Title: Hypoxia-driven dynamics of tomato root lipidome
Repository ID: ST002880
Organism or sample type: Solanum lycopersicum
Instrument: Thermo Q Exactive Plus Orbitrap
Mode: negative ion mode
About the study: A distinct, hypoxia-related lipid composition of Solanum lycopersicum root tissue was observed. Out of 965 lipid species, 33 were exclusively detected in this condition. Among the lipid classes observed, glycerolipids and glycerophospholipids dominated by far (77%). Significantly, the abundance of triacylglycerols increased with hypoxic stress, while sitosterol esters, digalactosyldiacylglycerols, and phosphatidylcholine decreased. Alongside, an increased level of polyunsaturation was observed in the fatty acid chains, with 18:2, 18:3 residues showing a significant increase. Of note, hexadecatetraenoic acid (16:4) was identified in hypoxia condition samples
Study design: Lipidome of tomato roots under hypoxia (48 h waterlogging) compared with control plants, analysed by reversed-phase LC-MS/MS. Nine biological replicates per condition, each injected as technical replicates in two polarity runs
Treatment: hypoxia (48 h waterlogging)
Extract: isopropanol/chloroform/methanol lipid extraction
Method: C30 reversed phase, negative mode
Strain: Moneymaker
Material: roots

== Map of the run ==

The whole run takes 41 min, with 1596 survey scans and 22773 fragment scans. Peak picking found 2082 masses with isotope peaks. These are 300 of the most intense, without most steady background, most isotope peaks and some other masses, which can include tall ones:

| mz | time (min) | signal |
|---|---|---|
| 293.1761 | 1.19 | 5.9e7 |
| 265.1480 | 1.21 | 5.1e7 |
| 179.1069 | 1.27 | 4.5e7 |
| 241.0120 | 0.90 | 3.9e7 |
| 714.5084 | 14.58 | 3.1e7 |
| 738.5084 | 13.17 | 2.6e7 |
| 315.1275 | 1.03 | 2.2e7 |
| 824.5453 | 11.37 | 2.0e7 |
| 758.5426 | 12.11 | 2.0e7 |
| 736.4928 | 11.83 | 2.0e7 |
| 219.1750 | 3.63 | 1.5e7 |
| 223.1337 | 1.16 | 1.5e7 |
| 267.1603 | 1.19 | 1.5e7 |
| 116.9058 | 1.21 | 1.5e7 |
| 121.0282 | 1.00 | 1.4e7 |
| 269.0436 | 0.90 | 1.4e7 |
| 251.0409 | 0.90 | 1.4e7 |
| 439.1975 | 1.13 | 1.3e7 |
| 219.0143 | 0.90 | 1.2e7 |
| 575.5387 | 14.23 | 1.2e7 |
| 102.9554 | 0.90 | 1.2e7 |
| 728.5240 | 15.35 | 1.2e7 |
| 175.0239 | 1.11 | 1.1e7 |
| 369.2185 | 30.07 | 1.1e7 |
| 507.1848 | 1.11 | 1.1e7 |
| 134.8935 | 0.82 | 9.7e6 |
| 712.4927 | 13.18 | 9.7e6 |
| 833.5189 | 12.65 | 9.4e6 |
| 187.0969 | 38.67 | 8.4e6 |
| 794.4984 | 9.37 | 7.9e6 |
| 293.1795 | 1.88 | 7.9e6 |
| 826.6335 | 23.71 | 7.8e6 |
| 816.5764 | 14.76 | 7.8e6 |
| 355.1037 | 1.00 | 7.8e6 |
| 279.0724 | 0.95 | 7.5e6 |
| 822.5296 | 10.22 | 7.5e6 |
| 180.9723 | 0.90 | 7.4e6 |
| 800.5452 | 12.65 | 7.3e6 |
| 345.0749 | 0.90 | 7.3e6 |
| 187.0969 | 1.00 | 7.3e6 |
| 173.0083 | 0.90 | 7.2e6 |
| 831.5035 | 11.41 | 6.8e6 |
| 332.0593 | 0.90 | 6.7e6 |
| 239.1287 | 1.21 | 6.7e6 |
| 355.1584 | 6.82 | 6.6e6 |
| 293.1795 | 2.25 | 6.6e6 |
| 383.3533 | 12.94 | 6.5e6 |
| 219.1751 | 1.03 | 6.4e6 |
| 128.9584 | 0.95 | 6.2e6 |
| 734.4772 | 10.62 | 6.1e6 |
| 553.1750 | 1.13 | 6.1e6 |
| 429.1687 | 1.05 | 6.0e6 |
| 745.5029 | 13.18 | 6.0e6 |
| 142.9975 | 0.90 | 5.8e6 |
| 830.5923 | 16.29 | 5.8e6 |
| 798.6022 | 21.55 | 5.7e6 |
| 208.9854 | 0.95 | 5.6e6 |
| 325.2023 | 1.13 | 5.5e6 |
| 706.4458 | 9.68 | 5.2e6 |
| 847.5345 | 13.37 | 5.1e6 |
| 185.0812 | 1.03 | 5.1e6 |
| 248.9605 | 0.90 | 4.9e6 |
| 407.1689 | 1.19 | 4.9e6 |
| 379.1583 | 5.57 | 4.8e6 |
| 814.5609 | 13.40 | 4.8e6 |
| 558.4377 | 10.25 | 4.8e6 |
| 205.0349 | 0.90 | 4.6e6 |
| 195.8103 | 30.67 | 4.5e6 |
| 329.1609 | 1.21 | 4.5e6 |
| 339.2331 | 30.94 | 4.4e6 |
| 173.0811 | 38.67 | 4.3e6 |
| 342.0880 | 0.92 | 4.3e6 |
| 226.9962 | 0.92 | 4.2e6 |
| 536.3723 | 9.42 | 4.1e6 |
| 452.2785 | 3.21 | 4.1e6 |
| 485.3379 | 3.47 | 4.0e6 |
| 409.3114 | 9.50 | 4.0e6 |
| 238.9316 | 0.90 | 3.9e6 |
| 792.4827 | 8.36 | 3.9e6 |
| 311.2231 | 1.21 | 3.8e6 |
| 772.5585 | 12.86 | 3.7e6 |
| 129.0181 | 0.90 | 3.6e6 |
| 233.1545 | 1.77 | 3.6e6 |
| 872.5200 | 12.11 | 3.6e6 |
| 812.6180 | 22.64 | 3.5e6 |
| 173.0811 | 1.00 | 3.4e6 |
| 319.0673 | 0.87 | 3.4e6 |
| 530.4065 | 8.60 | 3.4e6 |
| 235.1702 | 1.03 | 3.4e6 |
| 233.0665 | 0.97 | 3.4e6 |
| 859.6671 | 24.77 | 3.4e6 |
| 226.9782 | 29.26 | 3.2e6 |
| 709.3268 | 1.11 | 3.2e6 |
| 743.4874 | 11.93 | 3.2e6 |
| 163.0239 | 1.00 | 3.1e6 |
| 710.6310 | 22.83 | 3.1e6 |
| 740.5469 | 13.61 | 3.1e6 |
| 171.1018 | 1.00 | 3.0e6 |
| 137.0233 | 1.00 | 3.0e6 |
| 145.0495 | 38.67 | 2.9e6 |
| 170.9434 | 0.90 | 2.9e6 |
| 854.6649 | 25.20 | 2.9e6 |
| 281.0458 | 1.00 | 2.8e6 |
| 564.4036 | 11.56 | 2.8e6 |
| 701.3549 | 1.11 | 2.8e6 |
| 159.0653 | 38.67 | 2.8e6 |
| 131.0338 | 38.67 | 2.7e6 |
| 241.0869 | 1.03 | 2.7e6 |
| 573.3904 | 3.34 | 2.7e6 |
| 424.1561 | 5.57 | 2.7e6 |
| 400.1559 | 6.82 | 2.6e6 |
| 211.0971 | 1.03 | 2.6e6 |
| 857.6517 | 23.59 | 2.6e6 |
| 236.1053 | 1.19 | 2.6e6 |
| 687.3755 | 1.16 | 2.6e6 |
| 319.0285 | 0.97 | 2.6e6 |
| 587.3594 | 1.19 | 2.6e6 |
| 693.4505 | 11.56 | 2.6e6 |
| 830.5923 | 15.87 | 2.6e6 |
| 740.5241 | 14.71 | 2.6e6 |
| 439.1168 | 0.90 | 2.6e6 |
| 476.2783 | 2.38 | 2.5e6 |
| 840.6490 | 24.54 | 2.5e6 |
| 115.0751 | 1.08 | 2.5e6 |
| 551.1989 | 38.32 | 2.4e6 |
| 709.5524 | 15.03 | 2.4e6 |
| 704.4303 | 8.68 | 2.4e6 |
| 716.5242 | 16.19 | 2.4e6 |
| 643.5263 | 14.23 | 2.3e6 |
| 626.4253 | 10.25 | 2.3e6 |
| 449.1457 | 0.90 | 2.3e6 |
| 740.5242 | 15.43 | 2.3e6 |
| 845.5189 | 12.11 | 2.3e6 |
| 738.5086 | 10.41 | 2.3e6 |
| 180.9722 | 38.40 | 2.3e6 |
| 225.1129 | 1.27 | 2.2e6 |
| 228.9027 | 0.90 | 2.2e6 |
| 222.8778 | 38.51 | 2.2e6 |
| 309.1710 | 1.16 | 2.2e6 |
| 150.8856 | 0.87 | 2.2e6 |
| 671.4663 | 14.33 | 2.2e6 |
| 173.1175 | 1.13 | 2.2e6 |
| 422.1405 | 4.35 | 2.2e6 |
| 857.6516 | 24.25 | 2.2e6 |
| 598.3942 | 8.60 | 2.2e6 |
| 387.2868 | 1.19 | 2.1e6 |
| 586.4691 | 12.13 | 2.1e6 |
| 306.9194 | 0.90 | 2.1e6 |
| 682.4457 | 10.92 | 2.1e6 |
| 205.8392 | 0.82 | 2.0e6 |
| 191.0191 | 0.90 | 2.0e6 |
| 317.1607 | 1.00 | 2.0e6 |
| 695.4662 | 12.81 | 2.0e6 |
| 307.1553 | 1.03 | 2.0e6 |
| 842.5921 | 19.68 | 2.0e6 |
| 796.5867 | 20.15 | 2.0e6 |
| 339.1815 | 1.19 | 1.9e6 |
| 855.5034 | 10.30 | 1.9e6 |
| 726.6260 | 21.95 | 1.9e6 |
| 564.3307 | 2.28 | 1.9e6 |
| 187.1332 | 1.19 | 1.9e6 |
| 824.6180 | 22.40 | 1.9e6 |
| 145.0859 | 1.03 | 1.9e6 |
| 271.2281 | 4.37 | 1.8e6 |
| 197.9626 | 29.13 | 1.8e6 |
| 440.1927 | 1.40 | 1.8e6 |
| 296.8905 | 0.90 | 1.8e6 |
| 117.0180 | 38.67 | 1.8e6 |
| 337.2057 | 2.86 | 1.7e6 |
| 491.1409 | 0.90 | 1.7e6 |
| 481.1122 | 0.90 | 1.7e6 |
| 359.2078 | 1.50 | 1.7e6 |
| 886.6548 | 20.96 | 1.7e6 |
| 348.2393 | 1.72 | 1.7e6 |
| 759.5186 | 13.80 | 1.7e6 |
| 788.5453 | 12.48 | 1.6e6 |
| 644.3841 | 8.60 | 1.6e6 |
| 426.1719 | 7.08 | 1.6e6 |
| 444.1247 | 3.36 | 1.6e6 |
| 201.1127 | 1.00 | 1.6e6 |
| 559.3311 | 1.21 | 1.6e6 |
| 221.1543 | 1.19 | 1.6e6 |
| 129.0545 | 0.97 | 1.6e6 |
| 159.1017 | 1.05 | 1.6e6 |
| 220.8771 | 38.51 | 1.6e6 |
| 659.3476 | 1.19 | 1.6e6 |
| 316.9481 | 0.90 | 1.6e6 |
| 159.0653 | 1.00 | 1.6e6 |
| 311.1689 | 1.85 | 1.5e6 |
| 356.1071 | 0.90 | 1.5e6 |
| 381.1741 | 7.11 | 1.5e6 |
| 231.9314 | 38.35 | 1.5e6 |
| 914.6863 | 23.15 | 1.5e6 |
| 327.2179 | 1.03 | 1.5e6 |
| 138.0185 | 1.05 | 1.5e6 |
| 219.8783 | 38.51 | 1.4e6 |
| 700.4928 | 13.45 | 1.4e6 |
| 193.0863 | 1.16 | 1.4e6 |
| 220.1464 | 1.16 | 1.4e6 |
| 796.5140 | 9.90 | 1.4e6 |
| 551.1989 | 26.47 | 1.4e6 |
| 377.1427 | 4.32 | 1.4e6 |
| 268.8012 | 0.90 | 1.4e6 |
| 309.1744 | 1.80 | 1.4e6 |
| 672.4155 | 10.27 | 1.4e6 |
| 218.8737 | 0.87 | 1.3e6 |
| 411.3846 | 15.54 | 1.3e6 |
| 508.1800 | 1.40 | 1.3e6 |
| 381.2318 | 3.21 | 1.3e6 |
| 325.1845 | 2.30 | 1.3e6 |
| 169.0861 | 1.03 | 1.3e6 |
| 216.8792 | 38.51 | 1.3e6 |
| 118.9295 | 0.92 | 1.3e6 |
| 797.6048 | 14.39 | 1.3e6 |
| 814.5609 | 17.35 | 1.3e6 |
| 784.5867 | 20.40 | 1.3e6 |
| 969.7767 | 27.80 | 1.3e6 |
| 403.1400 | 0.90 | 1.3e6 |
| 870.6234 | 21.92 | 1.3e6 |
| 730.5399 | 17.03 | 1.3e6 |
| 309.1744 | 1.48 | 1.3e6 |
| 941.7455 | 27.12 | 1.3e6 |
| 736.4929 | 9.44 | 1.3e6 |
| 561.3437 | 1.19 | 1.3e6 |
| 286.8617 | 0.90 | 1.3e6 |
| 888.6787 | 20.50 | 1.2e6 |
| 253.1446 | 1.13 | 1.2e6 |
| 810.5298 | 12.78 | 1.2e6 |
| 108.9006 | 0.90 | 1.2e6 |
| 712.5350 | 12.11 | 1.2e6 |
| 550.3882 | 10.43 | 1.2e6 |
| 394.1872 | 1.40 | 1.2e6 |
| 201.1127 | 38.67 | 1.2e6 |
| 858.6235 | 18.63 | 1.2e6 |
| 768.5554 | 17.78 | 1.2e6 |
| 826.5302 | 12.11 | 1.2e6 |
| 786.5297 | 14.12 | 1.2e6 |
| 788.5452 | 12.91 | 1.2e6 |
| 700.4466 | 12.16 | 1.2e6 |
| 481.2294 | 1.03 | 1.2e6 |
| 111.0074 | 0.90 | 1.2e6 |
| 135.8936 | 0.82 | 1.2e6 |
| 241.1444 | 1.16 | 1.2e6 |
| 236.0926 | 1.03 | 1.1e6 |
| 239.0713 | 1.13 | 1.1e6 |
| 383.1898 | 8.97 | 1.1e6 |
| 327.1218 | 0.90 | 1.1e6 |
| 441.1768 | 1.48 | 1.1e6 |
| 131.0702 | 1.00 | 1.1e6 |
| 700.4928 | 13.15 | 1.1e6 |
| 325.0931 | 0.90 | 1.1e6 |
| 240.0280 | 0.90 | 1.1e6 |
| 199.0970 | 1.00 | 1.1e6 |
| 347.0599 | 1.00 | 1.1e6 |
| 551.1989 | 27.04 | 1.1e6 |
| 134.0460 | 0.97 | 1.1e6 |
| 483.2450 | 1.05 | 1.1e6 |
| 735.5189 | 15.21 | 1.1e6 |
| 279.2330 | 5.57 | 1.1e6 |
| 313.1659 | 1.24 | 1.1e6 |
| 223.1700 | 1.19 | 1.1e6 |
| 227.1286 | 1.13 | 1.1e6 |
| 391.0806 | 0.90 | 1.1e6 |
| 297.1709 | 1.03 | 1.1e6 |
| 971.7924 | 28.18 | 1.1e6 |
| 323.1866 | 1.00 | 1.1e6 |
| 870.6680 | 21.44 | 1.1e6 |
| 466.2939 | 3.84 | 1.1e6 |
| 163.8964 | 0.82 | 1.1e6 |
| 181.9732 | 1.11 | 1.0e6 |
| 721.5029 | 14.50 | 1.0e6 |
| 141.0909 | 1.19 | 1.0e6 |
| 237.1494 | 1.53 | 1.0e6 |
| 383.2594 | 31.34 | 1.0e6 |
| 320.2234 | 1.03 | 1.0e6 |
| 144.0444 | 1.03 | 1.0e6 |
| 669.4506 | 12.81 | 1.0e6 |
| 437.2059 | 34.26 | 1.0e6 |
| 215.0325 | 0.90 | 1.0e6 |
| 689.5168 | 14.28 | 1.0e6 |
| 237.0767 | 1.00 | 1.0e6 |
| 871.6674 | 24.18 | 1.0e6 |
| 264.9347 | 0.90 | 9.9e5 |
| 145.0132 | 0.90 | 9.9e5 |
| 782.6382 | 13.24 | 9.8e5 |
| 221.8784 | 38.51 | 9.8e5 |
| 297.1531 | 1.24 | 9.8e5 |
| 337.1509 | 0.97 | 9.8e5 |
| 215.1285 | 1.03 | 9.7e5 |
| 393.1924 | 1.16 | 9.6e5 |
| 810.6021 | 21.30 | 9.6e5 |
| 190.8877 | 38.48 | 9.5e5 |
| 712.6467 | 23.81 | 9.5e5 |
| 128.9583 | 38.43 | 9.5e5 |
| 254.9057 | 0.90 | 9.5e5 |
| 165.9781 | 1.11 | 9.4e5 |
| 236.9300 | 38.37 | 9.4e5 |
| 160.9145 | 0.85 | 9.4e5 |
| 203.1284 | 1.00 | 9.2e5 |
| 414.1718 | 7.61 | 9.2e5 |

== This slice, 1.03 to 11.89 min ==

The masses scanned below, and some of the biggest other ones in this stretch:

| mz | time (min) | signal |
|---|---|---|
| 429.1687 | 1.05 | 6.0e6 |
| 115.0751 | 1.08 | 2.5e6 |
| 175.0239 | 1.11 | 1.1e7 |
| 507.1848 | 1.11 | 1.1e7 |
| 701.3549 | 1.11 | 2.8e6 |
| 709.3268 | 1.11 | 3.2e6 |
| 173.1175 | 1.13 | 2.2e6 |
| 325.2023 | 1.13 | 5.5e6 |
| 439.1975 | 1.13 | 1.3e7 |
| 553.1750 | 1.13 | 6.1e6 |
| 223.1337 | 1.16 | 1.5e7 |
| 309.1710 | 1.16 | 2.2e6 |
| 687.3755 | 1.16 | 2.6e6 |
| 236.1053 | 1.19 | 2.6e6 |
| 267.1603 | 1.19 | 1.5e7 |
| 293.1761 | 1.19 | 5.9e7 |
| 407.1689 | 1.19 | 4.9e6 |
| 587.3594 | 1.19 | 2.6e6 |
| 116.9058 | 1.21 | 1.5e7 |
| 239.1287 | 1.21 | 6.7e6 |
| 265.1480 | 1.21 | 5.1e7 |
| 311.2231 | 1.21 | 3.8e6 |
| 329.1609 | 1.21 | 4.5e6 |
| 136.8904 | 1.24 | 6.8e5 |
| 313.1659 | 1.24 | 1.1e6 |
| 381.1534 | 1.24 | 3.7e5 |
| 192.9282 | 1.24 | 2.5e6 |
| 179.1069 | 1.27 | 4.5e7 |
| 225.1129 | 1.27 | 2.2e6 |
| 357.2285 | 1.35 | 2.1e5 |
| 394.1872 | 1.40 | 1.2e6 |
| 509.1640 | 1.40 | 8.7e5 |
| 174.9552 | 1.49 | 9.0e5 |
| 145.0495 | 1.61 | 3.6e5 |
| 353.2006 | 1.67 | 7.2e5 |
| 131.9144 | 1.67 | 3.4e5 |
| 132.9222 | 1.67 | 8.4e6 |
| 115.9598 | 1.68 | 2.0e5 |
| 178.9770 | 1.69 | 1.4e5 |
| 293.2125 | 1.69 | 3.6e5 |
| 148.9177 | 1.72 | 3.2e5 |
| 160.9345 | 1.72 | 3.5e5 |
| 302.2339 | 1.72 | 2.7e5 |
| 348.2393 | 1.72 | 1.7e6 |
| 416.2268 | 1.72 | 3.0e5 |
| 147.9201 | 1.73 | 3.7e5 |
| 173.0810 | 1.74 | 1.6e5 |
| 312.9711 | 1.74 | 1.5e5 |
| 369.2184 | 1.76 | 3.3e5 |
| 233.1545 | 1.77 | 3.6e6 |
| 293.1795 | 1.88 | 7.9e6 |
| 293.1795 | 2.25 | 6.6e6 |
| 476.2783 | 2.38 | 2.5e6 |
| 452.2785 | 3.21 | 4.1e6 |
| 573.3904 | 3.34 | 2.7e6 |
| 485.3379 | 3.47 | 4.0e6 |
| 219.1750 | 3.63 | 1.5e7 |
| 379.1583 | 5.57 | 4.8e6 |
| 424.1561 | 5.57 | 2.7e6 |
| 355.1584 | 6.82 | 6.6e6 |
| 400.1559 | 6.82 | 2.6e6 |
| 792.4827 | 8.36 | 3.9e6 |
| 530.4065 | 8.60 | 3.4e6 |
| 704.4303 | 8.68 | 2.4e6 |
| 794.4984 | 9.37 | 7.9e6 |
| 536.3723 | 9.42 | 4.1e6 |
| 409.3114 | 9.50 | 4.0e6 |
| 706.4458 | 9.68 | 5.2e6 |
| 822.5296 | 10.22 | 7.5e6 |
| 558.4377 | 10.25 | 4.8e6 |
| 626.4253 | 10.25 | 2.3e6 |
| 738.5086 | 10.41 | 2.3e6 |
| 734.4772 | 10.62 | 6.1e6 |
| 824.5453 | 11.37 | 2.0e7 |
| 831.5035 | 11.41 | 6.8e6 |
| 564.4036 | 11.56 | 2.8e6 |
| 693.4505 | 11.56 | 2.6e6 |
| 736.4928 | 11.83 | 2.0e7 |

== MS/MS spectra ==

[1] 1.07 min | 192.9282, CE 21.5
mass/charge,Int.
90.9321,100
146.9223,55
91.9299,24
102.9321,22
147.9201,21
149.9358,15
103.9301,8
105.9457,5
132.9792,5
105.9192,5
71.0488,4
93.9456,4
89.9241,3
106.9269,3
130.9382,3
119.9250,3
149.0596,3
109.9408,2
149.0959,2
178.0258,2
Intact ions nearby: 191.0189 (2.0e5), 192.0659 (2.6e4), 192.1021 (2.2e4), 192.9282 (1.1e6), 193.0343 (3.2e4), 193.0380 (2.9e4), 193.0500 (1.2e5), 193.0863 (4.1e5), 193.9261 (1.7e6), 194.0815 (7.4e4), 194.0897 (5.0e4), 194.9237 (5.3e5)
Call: Reads as inorganic or metal-containing ion. Confidence 0.80.

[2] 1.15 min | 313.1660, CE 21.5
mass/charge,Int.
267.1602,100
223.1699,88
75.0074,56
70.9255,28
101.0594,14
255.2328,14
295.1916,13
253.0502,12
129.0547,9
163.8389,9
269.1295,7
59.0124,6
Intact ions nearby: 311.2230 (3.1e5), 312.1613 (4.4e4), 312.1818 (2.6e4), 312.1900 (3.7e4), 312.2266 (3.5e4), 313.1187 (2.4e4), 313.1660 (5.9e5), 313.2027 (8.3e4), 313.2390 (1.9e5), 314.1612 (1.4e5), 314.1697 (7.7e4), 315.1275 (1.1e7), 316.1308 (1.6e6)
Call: Best ion formula, uncertain: C16H25O6-. Confidence 0.64.
Peak formulas, by exact mass:
  223.1699 C14H23O2- (loss of C2H2O4)
  267.1602 C15H23O4- (loss of CH2O2)

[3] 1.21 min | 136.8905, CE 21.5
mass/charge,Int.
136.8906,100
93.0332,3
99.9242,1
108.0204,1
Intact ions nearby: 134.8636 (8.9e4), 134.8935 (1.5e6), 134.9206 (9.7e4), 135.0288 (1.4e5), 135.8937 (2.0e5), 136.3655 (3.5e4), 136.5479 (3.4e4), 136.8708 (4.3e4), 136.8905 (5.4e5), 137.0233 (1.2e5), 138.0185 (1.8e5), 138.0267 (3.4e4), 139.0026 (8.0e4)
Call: Reads as inorganic or metal-containing ion. This scan alone may not settle the call. Confidence 0.78.

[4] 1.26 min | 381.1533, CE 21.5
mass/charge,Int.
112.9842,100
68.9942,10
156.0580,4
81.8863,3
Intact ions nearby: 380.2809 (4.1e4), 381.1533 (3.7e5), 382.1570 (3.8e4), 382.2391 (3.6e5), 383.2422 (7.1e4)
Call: Appears at about the same time as scan 2, and together they fit one molecule, C15H24O4, as [M+HCOO]- there and [M+HCOO+HCOONa]- here. That would make the ion C17H26NaO8-.

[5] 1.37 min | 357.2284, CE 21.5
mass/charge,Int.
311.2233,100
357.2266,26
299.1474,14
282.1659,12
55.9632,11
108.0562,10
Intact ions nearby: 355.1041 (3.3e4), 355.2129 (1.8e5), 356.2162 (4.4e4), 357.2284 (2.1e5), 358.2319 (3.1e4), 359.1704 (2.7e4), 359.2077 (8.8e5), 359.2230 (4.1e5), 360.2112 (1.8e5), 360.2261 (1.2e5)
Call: The ion is C19H33O6-. Confidence 0.92.
Peak formulas, by exact mass:
  311.2233 C18H31O4- (loss of CH2O2)
  357.2266 C19H33O6- (precursor)

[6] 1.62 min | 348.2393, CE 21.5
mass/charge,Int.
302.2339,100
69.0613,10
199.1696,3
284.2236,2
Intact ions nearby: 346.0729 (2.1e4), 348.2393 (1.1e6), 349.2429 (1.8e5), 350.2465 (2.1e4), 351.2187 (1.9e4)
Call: The ion is C17H34NO6-. Confidence 1.00.
Peak formulas, by exact mass:
  302.2339 C16H32NO4- (loss of CH2O2)

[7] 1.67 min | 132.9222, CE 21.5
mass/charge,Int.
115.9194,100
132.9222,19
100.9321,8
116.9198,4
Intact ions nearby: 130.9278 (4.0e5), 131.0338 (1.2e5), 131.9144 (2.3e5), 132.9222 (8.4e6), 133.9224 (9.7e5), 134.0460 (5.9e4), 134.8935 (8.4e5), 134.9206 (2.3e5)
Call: Reads as inorganic or metal-containing ion. This scan alone may not settle the call. Confidence 0.78.

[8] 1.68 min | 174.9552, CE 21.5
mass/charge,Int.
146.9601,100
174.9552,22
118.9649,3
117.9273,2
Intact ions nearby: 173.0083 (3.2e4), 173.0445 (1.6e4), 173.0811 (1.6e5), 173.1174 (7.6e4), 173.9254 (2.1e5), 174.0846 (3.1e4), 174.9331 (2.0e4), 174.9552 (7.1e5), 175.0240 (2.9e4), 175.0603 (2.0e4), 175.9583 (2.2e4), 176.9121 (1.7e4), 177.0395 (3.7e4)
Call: Reads as inorganic or metal-containing ion. Confidence 0.80.

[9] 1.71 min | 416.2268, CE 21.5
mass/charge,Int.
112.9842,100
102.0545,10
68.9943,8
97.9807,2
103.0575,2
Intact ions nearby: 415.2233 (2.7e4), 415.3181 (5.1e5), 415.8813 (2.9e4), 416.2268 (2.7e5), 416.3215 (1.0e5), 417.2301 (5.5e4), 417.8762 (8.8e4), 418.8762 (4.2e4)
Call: Elutes with scan 6, and together they fit one molecule, C16H33NO4, as [M+HCOO]- there and [M+HCOO+HCOONa]- here. So this ion is probably C18H35NNaO8-.

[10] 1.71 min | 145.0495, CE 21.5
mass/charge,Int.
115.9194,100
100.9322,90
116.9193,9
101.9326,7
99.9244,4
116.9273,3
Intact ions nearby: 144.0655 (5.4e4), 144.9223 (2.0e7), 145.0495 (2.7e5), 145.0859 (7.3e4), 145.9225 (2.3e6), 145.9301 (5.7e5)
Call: Reads as inorganic or metal-containing ion. Confidence 0.80. The spectrum may be mixed.

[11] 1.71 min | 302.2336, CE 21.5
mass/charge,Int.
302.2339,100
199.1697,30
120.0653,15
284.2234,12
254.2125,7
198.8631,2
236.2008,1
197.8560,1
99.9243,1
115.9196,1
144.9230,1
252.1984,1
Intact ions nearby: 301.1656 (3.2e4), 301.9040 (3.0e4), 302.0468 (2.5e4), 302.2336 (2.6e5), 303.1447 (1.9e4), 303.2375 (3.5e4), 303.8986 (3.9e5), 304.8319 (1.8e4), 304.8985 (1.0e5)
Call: Comes out with scan 6, and together they fit one molecule, C16H33NO4, as [M+HCOO]- there and [M-H]- here. That would make the ion C16H32NO4-.
Chance of each structure for C16H33NO4 [M-H]-:
  N-[1,3-dihydroxy-2-(hydroxymethyl)propan-2-yl]dodecanamide, CCCCCCCCCCCC(=O)NC(CO)(CO)CO (0.39)
  [2-amino-3-hydroxy-2-(hydroxymethyl)propyl] dodecanoate, CCCCCCCCCCCC(=O)OCC(N)(CO)CO (0.04)
  something else (0.57)
Peak formulas, by exact mass:
  199.1697 C12H23O2-
  254.2125 C15H28NO2- (loss of CH4O2)
  284.2234 C16H30NO3- (loss of H2O)
  302.2339 C16H32NO4- (precursor)

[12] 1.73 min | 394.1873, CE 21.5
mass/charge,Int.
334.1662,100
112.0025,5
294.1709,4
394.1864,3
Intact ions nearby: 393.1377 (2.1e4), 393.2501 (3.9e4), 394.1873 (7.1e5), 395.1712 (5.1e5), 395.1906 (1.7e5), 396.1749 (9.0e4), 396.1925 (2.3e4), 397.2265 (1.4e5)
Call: Best ion formula, uncertain: C20H28NO7-. Confidence 0.78.
Peak formulas, by exact mass:
  334.1662 C18H24NO5- (loss of C2H4O2)
  394.1864 C20H28NO7- (precursor)

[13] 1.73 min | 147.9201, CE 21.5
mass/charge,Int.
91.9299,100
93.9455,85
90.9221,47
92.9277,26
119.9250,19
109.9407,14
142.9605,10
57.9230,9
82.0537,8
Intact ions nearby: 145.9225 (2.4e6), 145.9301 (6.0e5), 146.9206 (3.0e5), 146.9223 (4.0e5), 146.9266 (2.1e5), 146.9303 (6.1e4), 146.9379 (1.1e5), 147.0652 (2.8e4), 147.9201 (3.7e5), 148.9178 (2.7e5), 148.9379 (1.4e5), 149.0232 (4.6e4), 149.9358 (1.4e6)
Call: Reads as inorganic or metal-containing ion. Confidence 0.80.

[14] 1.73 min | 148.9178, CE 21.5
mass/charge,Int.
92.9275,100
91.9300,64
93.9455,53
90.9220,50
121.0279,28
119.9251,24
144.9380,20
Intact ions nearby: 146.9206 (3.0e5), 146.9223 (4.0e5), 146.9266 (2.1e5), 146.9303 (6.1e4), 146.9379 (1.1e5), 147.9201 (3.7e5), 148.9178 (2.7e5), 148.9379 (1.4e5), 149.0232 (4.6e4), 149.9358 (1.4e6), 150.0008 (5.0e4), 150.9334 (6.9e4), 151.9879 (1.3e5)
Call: Reads as inorganic or metal-containing ion. Confidence 0.80.

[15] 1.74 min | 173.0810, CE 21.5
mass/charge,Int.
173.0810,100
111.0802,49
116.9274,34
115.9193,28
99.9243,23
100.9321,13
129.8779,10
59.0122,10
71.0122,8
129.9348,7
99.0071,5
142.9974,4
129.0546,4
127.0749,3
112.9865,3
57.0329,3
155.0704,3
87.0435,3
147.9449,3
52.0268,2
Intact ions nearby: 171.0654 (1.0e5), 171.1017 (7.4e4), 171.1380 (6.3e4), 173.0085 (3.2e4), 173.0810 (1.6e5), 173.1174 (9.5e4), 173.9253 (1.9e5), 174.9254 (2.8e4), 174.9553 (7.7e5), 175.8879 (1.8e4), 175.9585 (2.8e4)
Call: Reads as inorganic or metal-containing ion. Confidence 0.80.

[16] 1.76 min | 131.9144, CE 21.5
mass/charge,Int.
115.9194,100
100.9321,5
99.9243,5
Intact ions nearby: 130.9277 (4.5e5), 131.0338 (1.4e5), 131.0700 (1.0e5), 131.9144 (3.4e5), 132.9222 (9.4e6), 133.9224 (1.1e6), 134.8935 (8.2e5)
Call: Reads as inorganic or metal-containing ion. This scan alone may not settle the call. Confidence 0.78.

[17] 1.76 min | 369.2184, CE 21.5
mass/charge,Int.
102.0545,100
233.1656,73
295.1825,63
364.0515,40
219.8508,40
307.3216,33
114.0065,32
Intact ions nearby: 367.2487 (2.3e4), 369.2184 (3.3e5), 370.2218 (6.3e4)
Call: Best ion formula, uncertain: C22H29N2O3-. This scan alone may not settle the call.

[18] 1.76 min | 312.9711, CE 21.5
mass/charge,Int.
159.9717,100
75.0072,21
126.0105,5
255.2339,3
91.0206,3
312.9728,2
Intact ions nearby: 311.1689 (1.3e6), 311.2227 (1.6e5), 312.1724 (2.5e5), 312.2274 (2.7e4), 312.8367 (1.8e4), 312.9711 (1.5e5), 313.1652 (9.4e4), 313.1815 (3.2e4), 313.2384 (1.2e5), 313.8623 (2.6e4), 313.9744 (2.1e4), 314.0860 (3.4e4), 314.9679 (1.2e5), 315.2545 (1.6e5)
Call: [M-H]- of C13H9Cl3N2O; best candidate, uncertain: Triclocarban, O=C(Nc1ccc(Cl)cc1)Nc1ccc(Cl)c(Cl)c1. This ion alone may not settle the call. Confidence 0.58. The spectrum may be mixed.
Peak formulas, by exact mass:
  159.9717 C6H4Cl2N-
  312.9728 C13H8Cl3N2O- (precursor)

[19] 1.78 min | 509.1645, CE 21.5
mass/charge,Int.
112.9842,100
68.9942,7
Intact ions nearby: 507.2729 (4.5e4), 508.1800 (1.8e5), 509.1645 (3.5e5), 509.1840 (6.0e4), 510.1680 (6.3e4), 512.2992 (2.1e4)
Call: Best ion formula, uncertain: C22H30NaO12-. This ion alone may not settle the call.

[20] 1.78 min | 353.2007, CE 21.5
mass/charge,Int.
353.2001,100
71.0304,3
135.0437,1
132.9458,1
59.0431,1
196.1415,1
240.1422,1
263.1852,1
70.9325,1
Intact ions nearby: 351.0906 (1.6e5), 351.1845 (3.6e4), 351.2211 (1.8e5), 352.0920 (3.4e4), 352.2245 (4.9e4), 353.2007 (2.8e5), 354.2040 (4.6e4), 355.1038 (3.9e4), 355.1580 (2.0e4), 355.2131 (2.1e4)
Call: Best ion formula, uncertain: C16H33O6S-. This ion alone may not settle the call.

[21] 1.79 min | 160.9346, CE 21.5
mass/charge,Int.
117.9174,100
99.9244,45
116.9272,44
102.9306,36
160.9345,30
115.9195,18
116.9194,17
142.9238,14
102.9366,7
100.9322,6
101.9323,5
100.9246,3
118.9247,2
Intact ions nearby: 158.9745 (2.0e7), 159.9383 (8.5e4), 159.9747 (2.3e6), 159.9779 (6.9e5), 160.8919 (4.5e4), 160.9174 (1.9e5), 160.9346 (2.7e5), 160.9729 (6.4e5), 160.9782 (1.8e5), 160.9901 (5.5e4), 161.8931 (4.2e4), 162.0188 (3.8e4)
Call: Reads as inorganic or metal-containing ion. Confidence 0.80. The spectrum may be mixed.

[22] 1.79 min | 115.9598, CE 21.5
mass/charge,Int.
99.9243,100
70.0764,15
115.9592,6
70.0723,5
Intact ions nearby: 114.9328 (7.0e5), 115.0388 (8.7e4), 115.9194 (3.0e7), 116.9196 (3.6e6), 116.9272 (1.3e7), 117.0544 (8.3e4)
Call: Reads as inorganic or metal-containing ion. This scan alone may not settle the call. Confidence 0.78. The spectrum may be mixed.

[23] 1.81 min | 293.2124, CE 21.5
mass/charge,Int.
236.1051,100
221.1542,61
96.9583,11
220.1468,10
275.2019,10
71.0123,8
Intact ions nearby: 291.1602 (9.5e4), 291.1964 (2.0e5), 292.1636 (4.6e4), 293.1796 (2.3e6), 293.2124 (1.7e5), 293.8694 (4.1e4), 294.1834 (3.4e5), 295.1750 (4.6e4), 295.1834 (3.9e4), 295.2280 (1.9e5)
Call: Best ion formula, uncertain: C18H29O3-. This ion alone may not settle the call. The spectrum may be mixed.

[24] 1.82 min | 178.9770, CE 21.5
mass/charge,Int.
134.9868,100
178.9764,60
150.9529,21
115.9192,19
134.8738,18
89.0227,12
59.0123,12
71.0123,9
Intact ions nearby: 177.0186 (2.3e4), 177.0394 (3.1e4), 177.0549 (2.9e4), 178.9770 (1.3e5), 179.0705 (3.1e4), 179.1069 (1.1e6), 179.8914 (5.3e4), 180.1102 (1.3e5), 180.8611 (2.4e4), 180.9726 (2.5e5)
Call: Reads as inorganic or metal-containing ion. Confidence 0.80. The spectrum may be mixed.

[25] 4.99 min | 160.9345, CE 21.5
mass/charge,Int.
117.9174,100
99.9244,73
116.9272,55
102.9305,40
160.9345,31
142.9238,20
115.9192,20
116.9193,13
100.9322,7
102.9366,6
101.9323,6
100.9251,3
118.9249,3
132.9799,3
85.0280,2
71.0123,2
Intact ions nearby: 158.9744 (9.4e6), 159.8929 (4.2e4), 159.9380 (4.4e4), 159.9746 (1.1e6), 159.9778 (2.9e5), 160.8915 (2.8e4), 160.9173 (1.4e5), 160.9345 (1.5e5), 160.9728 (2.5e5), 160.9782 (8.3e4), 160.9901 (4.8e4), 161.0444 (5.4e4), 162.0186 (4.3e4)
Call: Reads as inorganic or metal-containing ion. Confidence 0.80. The spectrum may be mixed.

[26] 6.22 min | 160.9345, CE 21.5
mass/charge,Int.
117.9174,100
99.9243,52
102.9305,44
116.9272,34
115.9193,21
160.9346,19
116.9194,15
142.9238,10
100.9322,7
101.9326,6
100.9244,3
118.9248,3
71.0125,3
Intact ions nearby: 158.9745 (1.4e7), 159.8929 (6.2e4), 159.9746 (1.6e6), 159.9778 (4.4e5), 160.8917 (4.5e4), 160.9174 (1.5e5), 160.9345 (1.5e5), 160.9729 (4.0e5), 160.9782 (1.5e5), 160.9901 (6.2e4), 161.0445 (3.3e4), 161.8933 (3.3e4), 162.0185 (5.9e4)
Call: Reads as inorganic or metal-containing ion. Confidence 0.80. The spectrum may be mixed.

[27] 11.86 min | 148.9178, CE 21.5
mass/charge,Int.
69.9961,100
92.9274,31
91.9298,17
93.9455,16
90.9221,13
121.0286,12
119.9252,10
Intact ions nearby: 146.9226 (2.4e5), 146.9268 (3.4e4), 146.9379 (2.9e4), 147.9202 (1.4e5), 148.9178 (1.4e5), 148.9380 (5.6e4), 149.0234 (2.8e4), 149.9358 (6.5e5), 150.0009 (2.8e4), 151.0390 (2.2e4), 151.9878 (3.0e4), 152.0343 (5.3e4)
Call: Reads as inorganic or metal-containing ion. Confidence 0.80.

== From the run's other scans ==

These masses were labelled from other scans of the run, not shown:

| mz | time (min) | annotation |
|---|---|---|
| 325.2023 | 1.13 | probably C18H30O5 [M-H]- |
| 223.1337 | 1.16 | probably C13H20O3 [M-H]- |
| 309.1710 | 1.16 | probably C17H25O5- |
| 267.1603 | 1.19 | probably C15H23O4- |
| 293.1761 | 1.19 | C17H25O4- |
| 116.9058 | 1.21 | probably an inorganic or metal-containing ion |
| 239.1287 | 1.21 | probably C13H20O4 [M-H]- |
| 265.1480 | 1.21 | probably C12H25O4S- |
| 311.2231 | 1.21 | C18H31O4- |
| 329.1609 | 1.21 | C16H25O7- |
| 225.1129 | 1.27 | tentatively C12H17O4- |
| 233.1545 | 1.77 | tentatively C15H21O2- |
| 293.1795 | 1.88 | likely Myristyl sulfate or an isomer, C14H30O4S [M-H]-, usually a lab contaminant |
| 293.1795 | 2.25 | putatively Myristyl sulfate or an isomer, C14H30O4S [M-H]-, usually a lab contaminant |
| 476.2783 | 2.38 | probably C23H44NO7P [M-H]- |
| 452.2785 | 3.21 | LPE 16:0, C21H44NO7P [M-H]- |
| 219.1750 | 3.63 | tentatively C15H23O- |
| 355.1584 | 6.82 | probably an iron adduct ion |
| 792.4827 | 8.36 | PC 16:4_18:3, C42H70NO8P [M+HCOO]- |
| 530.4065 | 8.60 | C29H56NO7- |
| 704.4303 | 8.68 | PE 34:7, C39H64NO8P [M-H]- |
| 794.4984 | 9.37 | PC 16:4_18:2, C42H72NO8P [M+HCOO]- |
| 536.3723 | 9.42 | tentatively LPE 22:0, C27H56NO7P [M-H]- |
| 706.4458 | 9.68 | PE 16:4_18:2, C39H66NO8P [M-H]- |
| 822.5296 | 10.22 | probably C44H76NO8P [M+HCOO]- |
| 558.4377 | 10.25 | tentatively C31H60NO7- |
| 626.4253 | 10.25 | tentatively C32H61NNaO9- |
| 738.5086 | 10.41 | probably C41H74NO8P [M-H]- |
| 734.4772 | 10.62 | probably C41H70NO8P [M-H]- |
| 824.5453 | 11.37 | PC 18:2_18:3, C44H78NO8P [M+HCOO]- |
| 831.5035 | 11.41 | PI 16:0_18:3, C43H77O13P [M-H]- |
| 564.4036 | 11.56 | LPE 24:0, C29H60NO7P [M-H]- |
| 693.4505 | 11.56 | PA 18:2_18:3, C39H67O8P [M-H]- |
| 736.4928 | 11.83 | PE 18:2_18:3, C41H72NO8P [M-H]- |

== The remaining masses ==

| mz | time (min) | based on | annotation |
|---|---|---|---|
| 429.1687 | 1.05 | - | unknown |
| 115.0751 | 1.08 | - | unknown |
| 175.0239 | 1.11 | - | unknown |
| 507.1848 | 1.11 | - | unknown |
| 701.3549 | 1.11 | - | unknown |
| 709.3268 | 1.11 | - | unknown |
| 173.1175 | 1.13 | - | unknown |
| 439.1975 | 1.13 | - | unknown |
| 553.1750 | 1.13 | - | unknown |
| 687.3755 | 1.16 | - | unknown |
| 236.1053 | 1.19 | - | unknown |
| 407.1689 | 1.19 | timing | probably [M+CF3COO]- of the molecule that gives 293.1761 (C17H26O4) |
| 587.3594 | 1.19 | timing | probably [2M-H]- of the molecule that gives 293.1761 (C17H26O4) |
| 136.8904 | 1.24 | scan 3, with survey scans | probably an isotope peak of 134.8934 |
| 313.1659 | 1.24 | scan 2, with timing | probably [M+HCOO]- of the molecule that gives 267.1603 (C15H24O4) |
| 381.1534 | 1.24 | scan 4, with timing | tentatively C17H26NaO8-, though it may just be [M+CF3COO]- of the molecule that gives 267.1603 (C15H24O4) |
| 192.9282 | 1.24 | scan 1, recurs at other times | probably an inorganic or metal-containing ion (perhaps background, or a peak's tail) |
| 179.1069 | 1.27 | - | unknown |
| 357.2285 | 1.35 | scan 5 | C19H33O6- |
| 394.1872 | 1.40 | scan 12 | tentatively C20H28NO7- |
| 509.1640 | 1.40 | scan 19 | tentatively C22H30NaO12- |
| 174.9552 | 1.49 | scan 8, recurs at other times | probably an inorganic or metal-containing ion (perhaps background, or a peak's tail) |
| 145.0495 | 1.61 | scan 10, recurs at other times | probably an inorganic or metal-containing ion (perhaps background, or a peak's tail) |
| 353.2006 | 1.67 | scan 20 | tentatively C16H33O6S- |
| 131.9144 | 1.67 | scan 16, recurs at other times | probably an inorganic or metal-containing ion (perhaps background, or a peak's tail) |
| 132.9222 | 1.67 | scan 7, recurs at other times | probably an inorganic or metal-containing ion (perhaps background, or a peak's tail) |
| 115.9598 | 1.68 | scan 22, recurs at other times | probably an inorganic or metal-containing ion (perhaps background, or a peak's tail) |
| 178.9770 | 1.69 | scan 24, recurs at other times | probably an inorganic or metal-containing ion (perhaps background, or a peak's tail) |
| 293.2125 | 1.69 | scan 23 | tentatively C18H29O3- (the spectrum may be mixed) |
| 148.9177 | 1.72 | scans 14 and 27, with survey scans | probably an isotope peak of 146.9206 |
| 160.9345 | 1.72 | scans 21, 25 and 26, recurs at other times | probably an inorganic or metal-containing ion (perhaps background, or a peak's tail) |
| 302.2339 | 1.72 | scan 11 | probably C16H33NO4 [M-H]- |
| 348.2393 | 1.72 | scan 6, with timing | probably [M+HCOO]- of the molecule that gives 302.2339 (C16H33NO4) |
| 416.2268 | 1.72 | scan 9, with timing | tentatively C18H35NNaO8-, though it may just be [M+CF3COO]- of the molecule that gives 302.2339 (C16H33NO4) |
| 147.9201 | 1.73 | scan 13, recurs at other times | probably an inorganic or metal-containing ion (perhaps background, or a peak's tail) |
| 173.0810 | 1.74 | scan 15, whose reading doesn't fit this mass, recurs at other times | unknown (perhaps background, or a peak's tail) |
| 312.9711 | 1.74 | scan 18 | tentatively Triclocarban, C13H9Cl3N2O [M-H]- (the spectrum may be mixed), usually a lab contaminant |
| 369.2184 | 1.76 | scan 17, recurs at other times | tentatively C22H29N2O3- (perhaps background, or a peak's tail) |
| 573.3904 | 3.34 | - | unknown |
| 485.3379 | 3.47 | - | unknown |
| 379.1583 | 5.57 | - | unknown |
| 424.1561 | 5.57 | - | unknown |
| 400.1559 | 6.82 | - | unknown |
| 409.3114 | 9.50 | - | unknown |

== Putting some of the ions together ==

- At 1.19 min, 3 masses probably come from one molecule, C17H26O4: 293.1761 [M-H]-, 407.1689 [M+CF3COO]- and 587.3594 [2M-H]-.
- At 1.19 min, 2 masses probably come from one molecule, C15H24O4: 267.1603 [M-H]- and 313.1659 [M+HCOO]-.
- At 1.72 min, 2 masses probably come from one molecule, C16H33NO4: 302.2339 [M-H]- and 348.2393 [M+HCOO]-.